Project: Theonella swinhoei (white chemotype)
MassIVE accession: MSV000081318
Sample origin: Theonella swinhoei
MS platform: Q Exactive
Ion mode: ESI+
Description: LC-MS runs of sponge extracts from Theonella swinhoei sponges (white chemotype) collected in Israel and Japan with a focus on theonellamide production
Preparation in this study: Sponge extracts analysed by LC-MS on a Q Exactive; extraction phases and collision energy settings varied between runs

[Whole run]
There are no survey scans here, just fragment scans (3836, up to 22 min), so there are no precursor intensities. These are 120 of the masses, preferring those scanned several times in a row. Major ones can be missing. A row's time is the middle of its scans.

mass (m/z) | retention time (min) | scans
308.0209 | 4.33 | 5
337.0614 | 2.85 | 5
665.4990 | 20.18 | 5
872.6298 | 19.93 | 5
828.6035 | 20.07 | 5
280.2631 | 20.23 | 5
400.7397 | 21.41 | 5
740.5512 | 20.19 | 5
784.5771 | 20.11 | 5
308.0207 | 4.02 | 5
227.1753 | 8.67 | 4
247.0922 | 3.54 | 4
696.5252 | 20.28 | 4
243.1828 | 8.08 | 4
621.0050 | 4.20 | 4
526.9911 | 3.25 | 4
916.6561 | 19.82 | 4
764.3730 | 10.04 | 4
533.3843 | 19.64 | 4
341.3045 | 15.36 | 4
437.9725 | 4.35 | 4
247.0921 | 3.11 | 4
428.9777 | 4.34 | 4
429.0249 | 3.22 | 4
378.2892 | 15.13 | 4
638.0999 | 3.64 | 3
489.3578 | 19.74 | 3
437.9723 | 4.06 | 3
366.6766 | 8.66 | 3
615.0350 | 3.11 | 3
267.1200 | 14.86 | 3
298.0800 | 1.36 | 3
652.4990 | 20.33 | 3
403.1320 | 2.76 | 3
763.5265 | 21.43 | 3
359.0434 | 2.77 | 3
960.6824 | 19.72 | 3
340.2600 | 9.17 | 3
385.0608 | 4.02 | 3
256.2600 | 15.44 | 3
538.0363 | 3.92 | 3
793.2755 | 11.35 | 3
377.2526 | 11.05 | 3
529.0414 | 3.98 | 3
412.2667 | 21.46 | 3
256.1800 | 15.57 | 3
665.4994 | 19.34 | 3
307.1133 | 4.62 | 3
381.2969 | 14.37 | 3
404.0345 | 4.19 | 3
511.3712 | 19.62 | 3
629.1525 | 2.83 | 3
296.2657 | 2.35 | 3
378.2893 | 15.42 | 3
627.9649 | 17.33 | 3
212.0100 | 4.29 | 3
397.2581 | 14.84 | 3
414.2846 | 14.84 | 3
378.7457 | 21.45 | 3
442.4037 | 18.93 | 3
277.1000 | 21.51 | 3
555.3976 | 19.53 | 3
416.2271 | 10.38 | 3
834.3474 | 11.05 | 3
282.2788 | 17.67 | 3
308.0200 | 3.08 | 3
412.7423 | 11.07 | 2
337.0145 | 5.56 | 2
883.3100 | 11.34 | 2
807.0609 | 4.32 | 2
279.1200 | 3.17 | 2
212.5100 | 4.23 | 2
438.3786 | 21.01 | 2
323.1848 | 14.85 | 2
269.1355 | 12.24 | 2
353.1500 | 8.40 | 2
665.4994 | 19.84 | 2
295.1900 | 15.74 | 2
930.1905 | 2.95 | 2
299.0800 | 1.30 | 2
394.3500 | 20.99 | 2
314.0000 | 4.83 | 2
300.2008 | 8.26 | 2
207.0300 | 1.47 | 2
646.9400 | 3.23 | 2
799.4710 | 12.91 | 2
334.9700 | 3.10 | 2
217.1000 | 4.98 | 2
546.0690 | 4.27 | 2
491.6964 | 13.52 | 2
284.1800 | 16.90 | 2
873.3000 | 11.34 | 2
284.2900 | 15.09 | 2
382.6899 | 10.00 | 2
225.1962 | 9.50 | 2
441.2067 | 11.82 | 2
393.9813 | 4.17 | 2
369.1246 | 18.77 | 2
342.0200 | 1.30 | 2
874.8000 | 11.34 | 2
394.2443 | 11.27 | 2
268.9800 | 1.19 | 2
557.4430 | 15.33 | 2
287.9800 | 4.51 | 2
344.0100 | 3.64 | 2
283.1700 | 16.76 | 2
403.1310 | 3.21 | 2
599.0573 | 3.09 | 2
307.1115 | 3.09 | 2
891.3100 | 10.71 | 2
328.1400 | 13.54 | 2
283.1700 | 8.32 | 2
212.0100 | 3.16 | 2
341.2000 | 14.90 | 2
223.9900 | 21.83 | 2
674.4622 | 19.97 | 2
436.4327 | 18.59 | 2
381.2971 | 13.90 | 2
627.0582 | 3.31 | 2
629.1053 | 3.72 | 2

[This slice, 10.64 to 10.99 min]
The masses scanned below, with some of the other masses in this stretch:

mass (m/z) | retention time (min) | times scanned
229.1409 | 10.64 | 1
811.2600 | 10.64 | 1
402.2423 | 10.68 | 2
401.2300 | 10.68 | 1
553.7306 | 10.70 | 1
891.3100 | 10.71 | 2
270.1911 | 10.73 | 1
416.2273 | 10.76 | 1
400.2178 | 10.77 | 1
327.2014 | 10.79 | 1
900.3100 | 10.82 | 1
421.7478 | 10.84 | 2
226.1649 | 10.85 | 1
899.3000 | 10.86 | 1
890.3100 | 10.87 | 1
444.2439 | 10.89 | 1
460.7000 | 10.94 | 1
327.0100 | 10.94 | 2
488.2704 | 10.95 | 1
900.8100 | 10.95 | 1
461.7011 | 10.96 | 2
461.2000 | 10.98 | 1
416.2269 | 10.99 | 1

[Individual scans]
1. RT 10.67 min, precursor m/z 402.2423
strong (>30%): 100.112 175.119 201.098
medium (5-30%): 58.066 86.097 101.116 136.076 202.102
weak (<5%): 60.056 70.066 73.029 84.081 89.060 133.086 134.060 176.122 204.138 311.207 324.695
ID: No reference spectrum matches. Formula: undetermined. Small ions: 100.112 C6H14N+, 86.097 C5H12N+.

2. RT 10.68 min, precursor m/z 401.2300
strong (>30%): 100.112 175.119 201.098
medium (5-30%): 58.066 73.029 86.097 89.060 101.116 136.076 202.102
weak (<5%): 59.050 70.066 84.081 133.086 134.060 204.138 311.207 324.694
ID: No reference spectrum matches. Formula: undetermined. Small ions: 136.076 C8H10NO+, 100.112 C6H14N+, 89.060 C4H9O2+, 86.097 C5H12N+, 73.029 C3H5O2+.

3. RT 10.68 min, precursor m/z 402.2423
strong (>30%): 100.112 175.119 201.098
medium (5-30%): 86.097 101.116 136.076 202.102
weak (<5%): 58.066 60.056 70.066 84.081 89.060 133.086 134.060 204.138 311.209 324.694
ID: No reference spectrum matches. Formula: undetermined. Small ions: 100.112 C6H14N+, 86.097 C5H12N+.

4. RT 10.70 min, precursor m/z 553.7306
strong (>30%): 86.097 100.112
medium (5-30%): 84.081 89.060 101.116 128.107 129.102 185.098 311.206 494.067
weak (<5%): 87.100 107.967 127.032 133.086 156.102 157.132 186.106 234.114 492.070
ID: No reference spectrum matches. Formula: undetermined. Small ions: 128.107 C7H14NO+, 100.112 C6H14N+, 89.060 C4H9O2+, 86.097 C5H12N+, 84.081 C5H10N+. Often a marker: 86.097 (leucine or isoleucine immonium), 84.081 (lysine or pipecolate immonium); isomers are possible.

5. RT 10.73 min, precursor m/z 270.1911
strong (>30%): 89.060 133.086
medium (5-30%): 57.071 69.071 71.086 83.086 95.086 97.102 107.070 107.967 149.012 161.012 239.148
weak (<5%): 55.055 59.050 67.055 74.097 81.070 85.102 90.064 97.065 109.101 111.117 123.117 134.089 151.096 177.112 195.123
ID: [M+NH4]+ of C11H24O6; a weak lead is 2,5,8,11,14-Pentaoxahexadecan-16-ol, COCCOCCOCCOCCOCCO or something close to it. Estimated probability 0.60. Class: Organooxygen compounds.
Candidates for C11H24O6 [M+NH4]+, with the chance of each:
30% 2,5,8,11,14-Pentaoxahexadecan-16-ol, COCCOCCOCCOCCOCCO
70% none of these
Peak formulas, by exact mass:
m/z 177.112 C8H17O4+
m/z 133.086 C6H13O3+
m/z 107.070 C4H11O3+
m/z 97.102 C7H13+
m/z 95.086 C7H11+
m/z 89.060 C4H9O2+
m/z 83.086 C6H11+
m/z 81.070 C6H9+
m/z 71.086 C5H11+
m/z 69.071 C5H9+
m/z 57.071 C4H9+
m/z 55.055 C4H7+

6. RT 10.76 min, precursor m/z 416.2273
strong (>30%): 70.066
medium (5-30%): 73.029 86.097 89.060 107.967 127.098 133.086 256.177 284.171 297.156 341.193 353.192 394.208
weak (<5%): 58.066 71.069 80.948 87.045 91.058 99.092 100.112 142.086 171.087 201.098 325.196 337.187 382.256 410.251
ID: Best ion formula, uncertain: C20H34NO8+. This spectrum alone may not be enough to confirm it. Estimated probability 0.51.
Peak formulas, by exact mass:
m/z 297.156 C12H25O8+
m/z 284.171 C11H26NO7+
m/z 142.086 C7H12NO2+
m/z 133.086 C6H13O3+
m/z 89.060 C4H9O2+
m/z 86.097 C5H12N+
m/z 73.029 C3H5O2+
m/z 70.066 C4H8N+

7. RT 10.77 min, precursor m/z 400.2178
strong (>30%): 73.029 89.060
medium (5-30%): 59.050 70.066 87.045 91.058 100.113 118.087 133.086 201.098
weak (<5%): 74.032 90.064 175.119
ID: Best ion formula, uncertain: C16H34NO10+. Estimated probability 0.65.
Candidates for C16H30O10 [M+NH4]+, with the chance of each:
38% O=C(O)CCOCCOCCOCCOCCOCCOCCC(=O)O
3% O=COCCOCCOCCOCCOCCOCCOCCOC=O (in silico)
59% none of these
Peak formulas, by exact mass:
m/z 133.086 C6H13O3+
m/z 89.060 C4H9O2+
m/z 87.045 C4H7O2+
m/z 73.029 C3H5O2+
m/z 59.050 C3H7O+

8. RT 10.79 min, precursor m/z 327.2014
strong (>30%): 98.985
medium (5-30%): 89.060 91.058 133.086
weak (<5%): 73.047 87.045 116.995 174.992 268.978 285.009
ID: Best ion formula, uncertain: C14H31O8+. Another ion of the same compound would help confirm this. Much of the strong signal is not assigned to this ion.

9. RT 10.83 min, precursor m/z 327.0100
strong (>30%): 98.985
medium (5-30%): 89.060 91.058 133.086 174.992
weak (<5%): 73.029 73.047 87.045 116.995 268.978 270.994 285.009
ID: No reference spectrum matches. Formula: undetermined. Small ions: 89.060 C4H9O2+. Often a marker: 89.060 (polyethylene glycol unit); isomers are possible.

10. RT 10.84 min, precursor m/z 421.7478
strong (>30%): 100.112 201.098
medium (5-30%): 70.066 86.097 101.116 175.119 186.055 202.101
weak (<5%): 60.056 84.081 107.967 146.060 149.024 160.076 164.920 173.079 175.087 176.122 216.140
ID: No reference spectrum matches. Formula: undetermined. Small ions: 100.112 C6H14N+, 86.097 C5H12N+, 70.066 C4H8N+.

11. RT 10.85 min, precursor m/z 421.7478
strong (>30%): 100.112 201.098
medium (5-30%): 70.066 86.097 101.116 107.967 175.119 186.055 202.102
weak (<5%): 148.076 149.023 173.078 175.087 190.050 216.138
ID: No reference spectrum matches. Formula: undetermined. Small ions: 100.112 C6H14N+, 86.097 C5H12N+, 70.066 C4H8N+.

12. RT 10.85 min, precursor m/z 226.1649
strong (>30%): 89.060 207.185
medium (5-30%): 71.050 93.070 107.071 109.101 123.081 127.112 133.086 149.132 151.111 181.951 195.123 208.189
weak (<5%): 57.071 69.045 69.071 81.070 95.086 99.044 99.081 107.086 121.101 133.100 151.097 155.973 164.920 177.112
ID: Ion C9H24NO5+, likely [M+NH4]+ of C9H20O5; structure open. Estimated probability 0.94.
Candidates for C9H20O5 [M+NH4]+, with the chance of each:
37% COCCOCCOCCOCCO
63% none of these
Peak formulas, by exact mass:
m/z 195.123 C8H19O5+ (loss of CH5N)
m/z 151.097 C6H15O4+ (loss of C3H9NO)
m/z 133.086 C6H13O3+
m/z 127.112 C8H15O+
m/z 123.081 C8H11O+
m/z 109.101 C8H13+
m/z 107.086 C8H11+
m/z 107.071 C4H11O3+
m/z 95.086 C7H11+
m/z 93.070 C7H9+
m/z 89.060 C4H9O2+
m/z 71.050 C4H7O+
m/z 69.071 C5H9+

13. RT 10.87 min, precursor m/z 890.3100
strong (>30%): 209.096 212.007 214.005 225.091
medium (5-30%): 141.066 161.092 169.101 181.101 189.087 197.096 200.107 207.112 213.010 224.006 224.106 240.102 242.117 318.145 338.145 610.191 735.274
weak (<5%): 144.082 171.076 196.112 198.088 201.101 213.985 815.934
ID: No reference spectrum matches. Formula: undetermined. Small ions: 161.092 C6H13N2O3+, 141.066 C6H9N2O2+.

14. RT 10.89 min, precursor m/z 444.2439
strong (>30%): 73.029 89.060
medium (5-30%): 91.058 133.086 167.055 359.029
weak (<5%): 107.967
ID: Ion C18H38NO11+, likely [M+NH4]+ of C18H34O11; structure open. Estimated probability 0.79.
Candidates for C18H34O11 [M+NH4]+, with the chance of each:
15% O=C(O)CCOCCOCCOCCOCCOCCOCCOCCC(=O)O
14% O=COCCOCCOCCOCCOCCOCCOCCOCCOC=O (in silico)
71% none of these
Peak formulas, by exact mass:
m/z 167.055 C5H11O6+
m/z 133.086 C6H13O3+
m/z 89.060 C4H9O2+
m/z 73.029 C3H5O2+

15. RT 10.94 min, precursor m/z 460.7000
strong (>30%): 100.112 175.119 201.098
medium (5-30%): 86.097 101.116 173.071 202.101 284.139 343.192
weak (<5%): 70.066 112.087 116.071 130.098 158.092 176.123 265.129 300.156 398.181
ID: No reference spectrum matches. Formula: undetermined. Small ions: 100.112 C6H14N+, 86.097 C5H12N+.

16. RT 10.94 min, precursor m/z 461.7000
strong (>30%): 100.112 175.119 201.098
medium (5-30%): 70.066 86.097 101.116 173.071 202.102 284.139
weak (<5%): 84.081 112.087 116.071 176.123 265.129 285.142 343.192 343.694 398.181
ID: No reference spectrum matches. Formula: undetermined. Small ions: 100.112 C6H14N+, 86.097 C5H12N+, 70.066 C4H8N+.

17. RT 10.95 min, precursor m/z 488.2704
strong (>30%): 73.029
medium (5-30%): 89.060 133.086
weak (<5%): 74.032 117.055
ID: Best ion formula, uncertain: C20H42NO12+. Estimated probability 0.59.
Candidates for C20H38O12 [M+NH4]+, with the chance of each:
12% O=COCCOCCOCCOCCOCCOCCOCCOCCOCCOC=O (in silico)
7% O=C(O)CCOCCOCCOCCOCCOCCOCCOCCOCCC(=O)O
81% none of these
Peak formulas, by exact mass:
m/z 133.086 C6H13O3+
m/z 89.060 C4H9O2+
m/z 73.029 C3H5O2+

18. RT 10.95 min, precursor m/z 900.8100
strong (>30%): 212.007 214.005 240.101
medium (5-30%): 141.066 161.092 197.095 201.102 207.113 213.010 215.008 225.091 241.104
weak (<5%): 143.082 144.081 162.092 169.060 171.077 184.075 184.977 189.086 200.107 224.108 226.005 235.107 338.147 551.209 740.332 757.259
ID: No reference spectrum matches. Formula: undetermined. Small ions: 161.092 C6H13N2O3+, 141.066 C6H9N2O2+.

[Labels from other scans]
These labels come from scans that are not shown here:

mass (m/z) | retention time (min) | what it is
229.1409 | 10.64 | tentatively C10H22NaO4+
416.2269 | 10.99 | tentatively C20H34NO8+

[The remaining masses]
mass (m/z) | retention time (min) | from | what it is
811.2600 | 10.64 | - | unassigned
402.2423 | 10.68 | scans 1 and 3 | unassigned
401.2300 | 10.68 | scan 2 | unassigned
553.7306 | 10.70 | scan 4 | unassigned
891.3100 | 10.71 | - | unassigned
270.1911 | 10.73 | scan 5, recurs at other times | tentatively 2,5,8,11,14-Pentaoxahexadecan-16-ol or an isomer, C11H24O6 [M+NH4]+, usually a lab contaminant (perhaps background, or a peak's tail)
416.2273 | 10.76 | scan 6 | tentatively C20H34NO8+
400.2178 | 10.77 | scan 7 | tentatively C16H34NO10+
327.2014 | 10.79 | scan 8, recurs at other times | tentatively C14H31O8+ (the spectrum may be mixed) (perhaps background, or a peak's tail)
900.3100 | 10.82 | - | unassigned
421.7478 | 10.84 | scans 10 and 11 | unassigned
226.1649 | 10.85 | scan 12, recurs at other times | probably C9H20O5 [M+NH4]+ (perhaps background, or a peak's tail)
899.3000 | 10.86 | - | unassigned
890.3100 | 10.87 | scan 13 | unassigned
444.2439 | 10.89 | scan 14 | probably C18H34O11 [M+NH4]+
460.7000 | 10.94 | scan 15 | unassigned
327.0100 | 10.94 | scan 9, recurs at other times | unassigned (perhaps background, or a peak's tail)
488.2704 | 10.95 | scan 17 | tentatively C20H42NO12+
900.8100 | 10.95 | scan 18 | unassigned
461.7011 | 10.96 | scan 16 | unassigned
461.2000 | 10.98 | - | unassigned